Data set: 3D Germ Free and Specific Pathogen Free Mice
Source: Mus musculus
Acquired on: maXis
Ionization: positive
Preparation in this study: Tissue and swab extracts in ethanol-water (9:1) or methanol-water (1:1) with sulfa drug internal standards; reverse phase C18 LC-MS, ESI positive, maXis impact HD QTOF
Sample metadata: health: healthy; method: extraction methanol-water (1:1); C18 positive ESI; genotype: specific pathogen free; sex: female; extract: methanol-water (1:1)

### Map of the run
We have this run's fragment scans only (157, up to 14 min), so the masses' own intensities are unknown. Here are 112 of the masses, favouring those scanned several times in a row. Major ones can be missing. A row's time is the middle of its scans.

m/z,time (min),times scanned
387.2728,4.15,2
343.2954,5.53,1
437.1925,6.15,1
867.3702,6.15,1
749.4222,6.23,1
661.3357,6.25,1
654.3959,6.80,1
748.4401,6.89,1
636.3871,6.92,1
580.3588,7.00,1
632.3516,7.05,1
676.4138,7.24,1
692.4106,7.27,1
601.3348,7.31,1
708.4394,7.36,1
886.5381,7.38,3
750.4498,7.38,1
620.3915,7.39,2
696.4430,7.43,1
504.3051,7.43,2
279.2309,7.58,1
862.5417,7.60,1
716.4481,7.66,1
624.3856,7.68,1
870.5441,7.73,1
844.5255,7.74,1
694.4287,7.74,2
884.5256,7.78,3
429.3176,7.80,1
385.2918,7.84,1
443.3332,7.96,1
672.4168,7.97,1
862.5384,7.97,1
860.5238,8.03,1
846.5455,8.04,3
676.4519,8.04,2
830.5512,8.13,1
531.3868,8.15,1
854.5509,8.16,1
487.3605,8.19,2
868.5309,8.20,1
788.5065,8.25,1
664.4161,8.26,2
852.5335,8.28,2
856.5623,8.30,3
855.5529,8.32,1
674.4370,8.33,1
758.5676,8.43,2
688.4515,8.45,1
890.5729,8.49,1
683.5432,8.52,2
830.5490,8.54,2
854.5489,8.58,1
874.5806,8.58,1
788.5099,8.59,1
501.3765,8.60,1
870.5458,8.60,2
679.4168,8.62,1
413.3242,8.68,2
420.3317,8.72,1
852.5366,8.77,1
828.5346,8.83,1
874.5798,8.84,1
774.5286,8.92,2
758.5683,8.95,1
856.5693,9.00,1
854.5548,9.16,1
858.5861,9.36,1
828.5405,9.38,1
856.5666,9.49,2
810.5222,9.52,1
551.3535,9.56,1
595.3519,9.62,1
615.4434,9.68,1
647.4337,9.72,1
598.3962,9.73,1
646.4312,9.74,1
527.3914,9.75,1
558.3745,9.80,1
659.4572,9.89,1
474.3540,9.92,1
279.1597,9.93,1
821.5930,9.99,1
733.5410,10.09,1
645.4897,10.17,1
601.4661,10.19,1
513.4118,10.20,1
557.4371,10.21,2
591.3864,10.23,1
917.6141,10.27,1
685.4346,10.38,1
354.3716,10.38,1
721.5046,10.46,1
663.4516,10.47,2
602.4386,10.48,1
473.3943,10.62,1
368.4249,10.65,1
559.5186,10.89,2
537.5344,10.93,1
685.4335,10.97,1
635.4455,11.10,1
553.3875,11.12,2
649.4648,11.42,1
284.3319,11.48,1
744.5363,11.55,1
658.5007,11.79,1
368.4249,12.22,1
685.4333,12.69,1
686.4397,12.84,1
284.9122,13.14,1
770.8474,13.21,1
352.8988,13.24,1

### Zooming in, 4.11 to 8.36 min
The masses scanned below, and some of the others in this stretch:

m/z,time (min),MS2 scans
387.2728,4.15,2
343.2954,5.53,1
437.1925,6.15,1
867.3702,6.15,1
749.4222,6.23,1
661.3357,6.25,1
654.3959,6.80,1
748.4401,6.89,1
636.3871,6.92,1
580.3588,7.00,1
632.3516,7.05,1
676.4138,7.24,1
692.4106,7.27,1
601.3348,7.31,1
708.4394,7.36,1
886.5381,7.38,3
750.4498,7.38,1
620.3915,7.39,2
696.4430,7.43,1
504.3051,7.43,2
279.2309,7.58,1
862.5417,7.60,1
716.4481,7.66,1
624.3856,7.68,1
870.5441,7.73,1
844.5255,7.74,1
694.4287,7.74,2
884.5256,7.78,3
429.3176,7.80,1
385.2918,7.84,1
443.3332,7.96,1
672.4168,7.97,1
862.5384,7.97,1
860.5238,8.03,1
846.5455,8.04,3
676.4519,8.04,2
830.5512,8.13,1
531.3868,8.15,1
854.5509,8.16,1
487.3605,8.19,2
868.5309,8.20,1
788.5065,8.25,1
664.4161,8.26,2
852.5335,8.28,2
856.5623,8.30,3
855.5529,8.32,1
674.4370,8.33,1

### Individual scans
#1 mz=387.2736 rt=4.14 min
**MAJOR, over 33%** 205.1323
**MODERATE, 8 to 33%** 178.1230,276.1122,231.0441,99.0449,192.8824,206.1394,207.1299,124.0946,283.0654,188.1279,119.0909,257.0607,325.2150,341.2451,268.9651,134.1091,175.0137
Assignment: The ion is C20H36N4NaO2+. This scan alone may not settle the call.
Peak formulas, by exact mass: m/z 99.0449 C5H7O2+; m/z 178.1230 C11H16NO+; m/z 341.2451 C19H32N3NaO+•

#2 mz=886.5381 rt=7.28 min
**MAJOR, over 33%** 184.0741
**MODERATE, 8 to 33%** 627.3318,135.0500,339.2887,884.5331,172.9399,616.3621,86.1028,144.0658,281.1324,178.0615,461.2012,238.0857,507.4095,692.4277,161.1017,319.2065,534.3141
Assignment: Tentative composition C46H81NO13P+. This scan alone may not settle the call.
Peak formulas, by exact mass: m/z 144.0658 C6H10NO3+; m/z 178.0615 C10H10O3+•; m/z 238.0857 C15H12NO2+; m/z 281.1324 C22H17+; m/z 319.2065 C23H27O+; m/z 339.2887 C21H39O3+; m/z 616.3621 C31H55NO9P+; m/z 627.3318 C32H52O10P+; m/z 692.4277 C38H63NO8P+ loss of C8H18O5

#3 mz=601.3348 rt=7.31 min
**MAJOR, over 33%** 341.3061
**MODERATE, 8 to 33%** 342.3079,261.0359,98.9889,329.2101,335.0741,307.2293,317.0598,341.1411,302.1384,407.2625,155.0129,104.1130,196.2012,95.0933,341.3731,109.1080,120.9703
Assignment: Tentatively the lipid LPI 18:0 (C27H53O12P, [M+H]+).

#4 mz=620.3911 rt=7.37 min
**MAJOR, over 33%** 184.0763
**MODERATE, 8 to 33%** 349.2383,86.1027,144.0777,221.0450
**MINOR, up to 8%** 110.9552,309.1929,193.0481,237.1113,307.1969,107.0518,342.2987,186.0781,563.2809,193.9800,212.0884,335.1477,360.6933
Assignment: Tentative composition C31H59NO9P+.
Peak formulas, by exact mass: m/z 221.0450 C11H9O5+; m/z 237.1113 C13H17O4+; m/z 342.2987 C20H40NO3+; m/z 349.2383 C21H33O4+

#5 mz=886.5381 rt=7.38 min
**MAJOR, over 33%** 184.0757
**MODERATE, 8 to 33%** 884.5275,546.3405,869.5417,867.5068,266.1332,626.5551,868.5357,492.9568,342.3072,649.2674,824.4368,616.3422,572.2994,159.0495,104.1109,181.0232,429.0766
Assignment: Tentative composition C46H81NO13P+. This scan alone may not settle the call.
Peak formulas, by exact mass: m/z 572.2994 C28H47NO9P+; m/z 616.3422 C27H55NO12P+; m/z 868.5357 C46H79NO12P+ loss of H2O; m/z 869.5417 C46H80NO12P+•
Ranked candidates for C46H80NO13P [M+H]+: 0.09 CCCCCC(O)C=CC1OC(O)CC(O)C1CC=CCCCC(=O)OC(COC(=O)CCCCCCCCc1oc(CCC)c(C)c1C)COP(=O)([O-])OCC[N+](C)(C)C; 0.08 CCCCCC(O)C=CC1OC(O)CC(O)C1CC=CCCCC(=O)OCC(COP(=O)([O-])OCC[N+](C)(C)C)OC(=O)CCCCCCCCc1oc(CCC)c(C)c1C; 0.04 CCCCCC(O)C=CC1C(O)CC(O)C1CC(=O)CCCCC(=O)OC(COC(=O)CCCCCCCCc1oc(CCC)c(C)c1C)COP(=O)([O-])OCC[N+](C)(C)C; 0.03 CCCCCC(O)C=CC1C(O)CC(O)C1CC(=O)CCCCC(=O)OCC(COP(=O)([O-])OCC[N+](C)(C)C)OC(=O)CCCCCCCCc1oc(CCC)c(C)c1C; 0.76 none of these

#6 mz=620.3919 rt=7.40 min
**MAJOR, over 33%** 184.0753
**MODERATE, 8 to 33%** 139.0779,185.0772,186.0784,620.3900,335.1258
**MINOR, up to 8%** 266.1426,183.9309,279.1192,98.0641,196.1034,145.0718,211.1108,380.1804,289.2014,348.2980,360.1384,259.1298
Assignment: Tentative composition C31H59NO9P+.
Peak formulas, by exact mass: m/z 211.1108 C15H15O+; m/z 259.1298 C9H24O6P+; m/z 289.2014 C15H29O5+; m/z 620.3900 precursor

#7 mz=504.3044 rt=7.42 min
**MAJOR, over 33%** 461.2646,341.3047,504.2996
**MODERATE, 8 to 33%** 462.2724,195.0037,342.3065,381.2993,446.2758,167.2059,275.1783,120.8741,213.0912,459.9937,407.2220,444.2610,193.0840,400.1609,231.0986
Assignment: Tentatively the lipid LPE 18:0 (C23H48NO7P, [M+Na]+).
Peak formulas, by exact mass: m/z 195.0037 C3H9NaO6P+; m/z 213.0912 C14H13O2+; m/z 341.3047 C21H41O3+ loss of C2H7NNaO4P; m/z 381.2993 C21H42NaO4+ loss of C2H6NO3P; m/z 461.2646 C21H43NaO7P+ loss of C2H5N

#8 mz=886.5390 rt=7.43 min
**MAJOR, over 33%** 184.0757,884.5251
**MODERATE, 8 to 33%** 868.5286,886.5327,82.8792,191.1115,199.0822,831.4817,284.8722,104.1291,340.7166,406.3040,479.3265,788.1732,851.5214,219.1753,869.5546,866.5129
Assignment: Tentative composition C46H81NO13P+. This scan alone may not settle the call.
Peak formulas, by exact mass: m/z 199.0822 C6H15O7+; m/z 219.1753 C15H23O+; m/z 479.3265 C28H48O4P+; m/z 868.5286 C46H79NO12P+ loss of H2O
Ranked candidates for C46H80NO13P [M+H]+: 0.10 CCCCCC(O)C=CC1OC(O)CC(O)C1CC=CCCCC(=O)OC(COC(=O)CCCCCCCCc1oc(CCC)c(C)c1C)COP(=O)([O-])OCC[N+](C)(C)C; 0.09 CCCCCC(O)C=CC1OC(O)CC(O)C1CC=CCCCC(=O)OCC(COP(=O)([O-])OCC[N+](C)(C)C)OC(=O)CCCCCCCCc1oc(CCC)c(C)c1C; 0.04 CCCCCC(O)C=CC1C(O)CC(O)C1CC(=O)CCCCC(=O)OC(COC(=O)CCCCCCCCc1oc(CCC)c(C)c1C)COP(=O)([O-])OCC[N+](C)(C)C; 0.04 CCCCCC(O)C=CC1C(O)CC(O)C1CC(=O)CCCCC(=O)OCC(COP(=O)([O-])OCC[N+](C)(C)C)OC(=O)CCCCCCCCc1oc(CCC)c(C)c1C; 0.73 none of these

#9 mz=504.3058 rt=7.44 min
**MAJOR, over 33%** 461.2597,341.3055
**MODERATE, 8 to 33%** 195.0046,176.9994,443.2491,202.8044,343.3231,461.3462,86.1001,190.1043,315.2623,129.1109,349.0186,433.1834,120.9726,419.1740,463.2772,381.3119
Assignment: The ion is C23H48NNaO7P+.

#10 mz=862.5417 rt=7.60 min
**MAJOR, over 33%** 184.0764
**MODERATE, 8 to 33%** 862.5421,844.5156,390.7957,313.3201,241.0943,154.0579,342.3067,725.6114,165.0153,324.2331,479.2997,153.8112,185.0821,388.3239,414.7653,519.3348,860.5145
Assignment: Tentative composition C44H81NO13P+. This scan alone may not settle the call.
Peak formulas, by exact mass: m/z 241.0943 C11H15NO5+•; m/z 324.2331 C22H30NO+; m/z 479.2997 C27H43O7+; m/z 519.3348 C30H47O7+; m/z 862.5421 precursor

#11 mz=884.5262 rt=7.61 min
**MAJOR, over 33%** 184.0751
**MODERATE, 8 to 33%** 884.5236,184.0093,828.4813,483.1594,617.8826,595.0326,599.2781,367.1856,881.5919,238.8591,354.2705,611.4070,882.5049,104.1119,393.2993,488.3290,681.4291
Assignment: Tentative composition C46H79NO13P+. This scan alone may not settle the call.
Peak formulas, by exact mass: m/z 184.0093 C3H6NO8+; m/z 393.2993 C24H41O4+; m/z 488.3290 C29H47NO3P+; m/z 611.4070 C34H60O7P+; m/z 884.5236 precursor

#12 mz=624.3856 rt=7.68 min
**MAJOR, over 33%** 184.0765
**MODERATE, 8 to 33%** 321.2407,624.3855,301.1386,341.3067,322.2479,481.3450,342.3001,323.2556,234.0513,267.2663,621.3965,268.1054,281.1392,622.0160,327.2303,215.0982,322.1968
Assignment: Tentative composition C30H59NO10P+.
Peak formulas, by exact mass: m/z 234.0513 C8H13NO5P+; m/z 281.1392 C15H21O5+; m/z 321.2407 C20H33O3+; m/z 341.3067 C21H41O3+; m/z 342.3001 C20H40NO3+; m/z 481.3450 C28H50O4P+; m/z 624.3855 precursor

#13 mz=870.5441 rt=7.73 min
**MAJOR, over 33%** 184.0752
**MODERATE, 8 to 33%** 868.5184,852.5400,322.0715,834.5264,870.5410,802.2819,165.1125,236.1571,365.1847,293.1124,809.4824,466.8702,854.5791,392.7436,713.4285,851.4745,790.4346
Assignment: Tentative composition C46H81NO12P+. This scan alone may not settle the call.
Peak formulas, by exact mass: m/z 165.1125 C7H17O4+; m/z 322.0715 C18H12NO5+; m/z 365.1847 C19H27NO6+•; m/z 834.5264 C46H77NO10P+ loss of 2 H2O; m/z 852.5400 C46H79NO11P+ loss of H2O; m/z 870.5410 precursor

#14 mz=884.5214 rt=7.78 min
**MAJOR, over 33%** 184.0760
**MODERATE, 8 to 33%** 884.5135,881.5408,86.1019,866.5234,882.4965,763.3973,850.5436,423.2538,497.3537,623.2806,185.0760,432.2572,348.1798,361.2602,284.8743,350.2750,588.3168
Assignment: Tentative composition C46H79NO13P+. This scan alone may not settle the call.
Peak formulas, by exact mass: m/z 361.2602 C19H37O6+; m/z 423.2538 C27H35O4+; m/z 623.2806 C28H48O13P+

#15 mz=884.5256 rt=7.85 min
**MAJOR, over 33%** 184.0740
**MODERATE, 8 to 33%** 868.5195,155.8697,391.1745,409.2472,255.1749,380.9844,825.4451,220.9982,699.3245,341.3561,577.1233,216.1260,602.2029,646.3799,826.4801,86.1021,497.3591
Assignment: Tentative composition C46H79NO13P+. This scan alone may not settle the call.
Peak formulas, by exact mass: m/z 255.1749 C18H23O+; m/z 380.9844 C11H10O13P+; m/z 409.2472 C22H35NO6+•; m/z 497.3591 C25H54O7P+; m/z 602.2029 C26H37NO13P+

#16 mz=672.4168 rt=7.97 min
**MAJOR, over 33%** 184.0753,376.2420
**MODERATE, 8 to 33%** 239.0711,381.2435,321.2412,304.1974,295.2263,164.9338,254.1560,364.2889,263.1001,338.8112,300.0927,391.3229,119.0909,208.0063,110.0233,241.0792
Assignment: Tentative composition C33H64NNaO9P+. This scan alone may not settle the call.
Peak formulas, by exact mass: m/z 110.0233 C5H4NO2+; m/z 239.0711 C15H11O3+; m/z 295.2263 C18H31O3+; m/z 391.3229 C25H43O3+

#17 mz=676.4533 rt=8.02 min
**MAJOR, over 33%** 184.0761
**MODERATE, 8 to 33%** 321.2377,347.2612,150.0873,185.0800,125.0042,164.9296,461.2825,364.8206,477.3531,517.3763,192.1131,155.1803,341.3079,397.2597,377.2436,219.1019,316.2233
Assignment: Tentative composition C35H67NO9P+.
Peak formulas, by exact mass: m/z 155.1803 C11H23+; m/z 219.1019 C13H15O3+; m/z 341.3079 C24H39N+•; m/z 347.2612 C25H33N+•; m/z 377.2436 C19H38O5P+; m/z 397.2597 C22H37O6+

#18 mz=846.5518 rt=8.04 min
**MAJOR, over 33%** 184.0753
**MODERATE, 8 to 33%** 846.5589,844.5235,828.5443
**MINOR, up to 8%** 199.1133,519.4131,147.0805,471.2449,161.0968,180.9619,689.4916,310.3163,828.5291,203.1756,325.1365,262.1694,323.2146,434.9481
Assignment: Tentative composition C44H81NO12P+. This scan alone may not settle the call.
Peak formulas, by exact mass: m/z 147.0805 C10H11O+; m/z 161.0968 C11H13O+; m/z 689.4916 C41H70O6P+; m/z 846.5589 precursor

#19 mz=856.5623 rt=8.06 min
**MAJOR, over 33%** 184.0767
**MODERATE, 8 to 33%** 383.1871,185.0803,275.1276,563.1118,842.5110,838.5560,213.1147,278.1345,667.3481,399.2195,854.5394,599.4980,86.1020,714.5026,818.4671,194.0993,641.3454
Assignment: Tentative composition C46H81NO11P+. What was isolated is the M+2 isotope of that ion.

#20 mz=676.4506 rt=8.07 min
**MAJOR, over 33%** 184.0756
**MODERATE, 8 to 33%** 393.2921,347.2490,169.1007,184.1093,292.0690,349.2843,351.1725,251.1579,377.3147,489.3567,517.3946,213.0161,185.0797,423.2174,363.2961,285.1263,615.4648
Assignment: Tentative composition C35H67NO9P+. This scan alone may not settle the call.
Peak formulas, by exact mass: m/z 169.1007 C13H13+; m/z 184.1093 C6H19NO3P+; m/z 213.0161 C5H10O7P+; m/z 292.0690 C11H17O7P+•

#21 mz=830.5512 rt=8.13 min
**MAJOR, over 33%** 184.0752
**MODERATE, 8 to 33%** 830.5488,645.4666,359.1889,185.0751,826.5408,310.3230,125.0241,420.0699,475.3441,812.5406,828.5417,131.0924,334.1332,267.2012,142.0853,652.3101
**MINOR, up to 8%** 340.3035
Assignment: The ion is C44H81NO11P+.
Peak formulas, by exact mass: m/z 125.0241 C6H5O3+; m/z 142.0853 C7H12NO2+; m/z 475.3441 C29H47O5+; m/z 645.4666 C32H70O10P+ loss of C12H11NO; m/z 812.5406 C44H79NO10P+ loss of H2O

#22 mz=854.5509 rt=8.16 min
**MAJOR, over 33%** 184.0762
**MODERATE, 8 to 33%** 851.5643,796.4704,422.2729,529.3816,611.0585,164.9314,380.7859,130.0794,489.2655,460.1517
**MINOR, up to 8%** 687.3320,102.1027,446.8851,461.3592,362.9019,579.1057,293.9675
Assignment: Tentative composition C46H81NO11P+.
Peak formulas, by exact mass: m/z 529.3816 C33H54O3P+
Ranked candidates for C46H80NO11P [M+H]+: 0.09 PC(18:4(6Z,9Z,12Z,15Z)/PGF1alpha), CCC=CCC=CCC=CCC=CCCCCC(=O)OCC(COP(=O)([O-])OCC[N+](C)(C)C)OC(=O)CCCCCCC1C(O)CC(O)C1C=CC(O)CCCCC; 0.04 CCC=CCC(O)C=CC1C2CC(OO2)C1CC=CCCCC(=O)OC(COC(=O)CCCCCCCC=CCCCCCCCC)COP(=O)([O-])OCC[N+](C)(C)C; 0.87 none of these

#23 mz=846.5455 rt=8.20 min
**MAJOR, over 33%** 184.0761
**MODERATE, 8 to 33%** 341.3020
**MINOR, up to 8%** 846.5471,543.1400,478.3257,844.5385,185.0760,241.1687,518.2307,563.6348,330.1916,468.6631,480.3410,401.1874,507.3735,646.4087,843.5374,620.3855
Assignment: Ion C44H81NO12P+, likely [M+H]+ of C44H80NO12P; structure open.
Peak formulas, by exact mass: m/z 330.1916 C16H28NO6+; m/z 401.1874 C23H30O4P+; m/z 646.4087 C33H61NO9P+; m/z 846.5471 precursor

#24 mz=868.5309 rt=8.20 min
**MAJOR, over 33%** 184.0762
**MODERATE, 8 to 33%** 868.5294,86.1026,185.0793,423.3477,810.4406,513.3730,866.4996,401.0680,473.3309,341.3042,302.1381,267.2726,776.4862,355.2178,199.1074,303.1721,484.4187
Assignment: Tentative composition C46H79NO12P+. This scan alone may not settle the call.
Peak formulas, by exact mass: m/z 303.1721 C15H28O4P+; m/z 341.3042 C21H41O3+; m/z 423.3477 C26H47O4+; m/z 776.4862 C43H71NO9P+ loss of C3H8O3; m/z 868.5294 precursor
Ranked candidates for C46H78NO12P [M+H]+: 0.10 CCC=CCC=CCC=CCC=CCCCCC(=O)OC(COC(=O)CCCC=CCC1C(O)CC(O)OC1C=CC(O)CCCCC)COP(=O)([O-])OCC[N+](C)(C)C; 0.09 CCC=CCC=CCC=CCC=CCCCCC(=O)OCC(COP(=O)([O-])OCC[N+](C)(C)C)OC(=O)CCCC=CCC1C(O)CC(O)OC1C=CC(O)CCCCC; 0.04 CCCCCC(O)C=CC=CC=CC=CC(O)C(O)CCCC(=O)OC(COC(=O)CCCCCCCCc1oc(CCC)c(C)c1C)COP(=O)([O-])OCC[N+](C)(C)C; 0.77 none of these

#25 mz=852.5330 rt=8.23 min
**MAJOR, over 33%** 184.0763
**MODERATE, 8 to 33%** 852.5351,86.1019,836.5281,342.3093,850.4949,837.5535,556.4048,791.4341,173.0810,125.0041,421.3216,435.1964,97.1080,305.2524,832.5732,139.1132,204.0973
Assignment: Tentative composition C46H79NO11P+. This scan alone may not settle the call.

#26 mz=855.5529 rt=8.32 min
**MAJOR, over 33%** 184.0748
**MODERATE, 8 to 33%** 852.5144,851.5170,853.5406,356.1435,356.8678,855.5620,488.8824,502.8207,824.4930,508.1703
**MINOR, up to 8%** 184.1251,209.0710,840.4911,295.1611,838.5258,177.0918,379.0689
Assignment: Tentative composition C46H81NO11P+. What was isolated is the M+1 isotope of that ion.

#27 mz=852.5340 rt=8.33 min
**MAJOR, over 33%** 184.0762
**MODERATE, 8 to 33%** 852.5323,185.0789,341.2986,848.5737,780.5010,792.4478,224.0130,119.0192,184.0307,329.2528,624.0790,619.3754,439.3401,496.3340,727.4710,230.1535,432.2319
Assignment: Tentative composition C46H79NO11P+. This scan alone may not settle the call.
Peak formulas, by exact mass: m/z 230.1535 C15H20NO+; m/z 439.3401 C26H47O5+; m/z 619.3754 C35H56O7P+; m/z 727.4710 C43H68O7P+; m/z 852.5323 precursor

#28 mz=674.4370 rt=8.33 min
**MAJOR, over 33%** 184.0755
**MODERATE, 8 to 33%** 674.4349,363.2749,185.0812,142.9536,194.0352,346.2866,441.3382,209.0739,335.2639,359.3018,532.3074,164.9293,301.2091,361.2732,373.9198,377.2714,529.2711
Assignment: Tentative composition C35H65NO9P+. Class: Glycerophospholipids. This scan alone may not settle the call.
Peak formulas, by exact mass: m/z 142.9536 C4O4P+; m/z 361.2732 C23H37O3+; m/z 363.2749 C19H39O6+; m/z 674.4349 precursor

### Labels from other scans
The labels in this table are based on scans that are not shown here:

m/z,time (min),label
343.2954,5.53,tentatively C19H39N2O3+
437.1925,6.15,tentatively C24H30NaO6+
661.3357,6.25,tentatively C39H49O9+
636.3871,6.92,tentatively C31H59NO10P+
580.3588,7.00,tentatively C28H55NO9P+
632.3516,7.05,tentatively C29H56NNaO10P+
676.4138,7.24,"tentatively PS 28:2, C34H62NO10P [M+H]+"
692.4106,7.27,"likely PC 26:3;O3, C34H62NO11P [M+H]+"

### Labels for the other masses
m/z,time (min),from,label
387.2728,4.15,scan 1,probably C20H36N4NaO2+
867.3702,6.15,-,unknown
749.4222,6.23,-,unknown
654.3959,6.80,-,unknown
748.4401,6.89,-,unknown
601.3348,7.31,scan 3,"tentatively LPI 18:0, C27H53O12P [M+H]+"
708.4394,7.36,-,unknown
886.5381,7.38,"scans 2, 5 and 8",tentatively C46H81NO13P+
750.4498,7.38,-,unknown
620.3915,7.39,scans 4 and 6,tentatively C31H59NO9P+
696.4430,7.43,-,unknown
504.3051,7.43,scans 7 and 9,"tentatively LPE 18:0, C23H48NO7P [M+Na]+"
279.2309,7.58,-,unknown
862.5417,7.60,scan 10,tentatively C44H81NO13P+
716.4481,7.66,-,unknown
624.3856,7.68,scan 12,tentatively C30H59NO10P+
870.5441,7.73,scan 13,tentatively C46H81NO12P+
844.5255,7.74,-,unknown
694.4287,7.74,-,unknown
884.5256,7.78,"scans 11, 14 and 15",tentatively C46H79NO13P+
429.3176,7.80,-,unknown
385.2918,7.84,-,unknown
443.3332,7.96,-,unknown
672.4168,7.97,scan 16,tentatively C33H64NNaO9P+
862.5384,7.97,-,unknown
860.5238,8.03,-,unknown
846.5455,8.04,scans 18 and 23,probably C44H80NO12P [M+H]+
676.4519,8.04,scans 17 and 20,tentatively C35H67NO9P+
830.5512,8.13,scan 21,C44H81NO11P+
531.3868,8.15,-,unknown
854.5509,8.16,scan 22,tentatively C46H81NO11P+
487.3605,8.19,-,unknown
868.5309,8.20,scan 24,tentatively C46H79NO12P+
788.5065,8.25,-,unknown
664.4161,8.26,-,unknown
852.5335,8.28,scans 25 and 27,tentatively C46H79NO11P+
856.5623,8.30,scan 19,perhaps an isotope peak of C46H81NO11P+
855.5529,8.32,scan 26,perhaps an isotope peak of C46H81NO11P+
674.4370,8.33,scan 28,tentatively C35H65NO9P+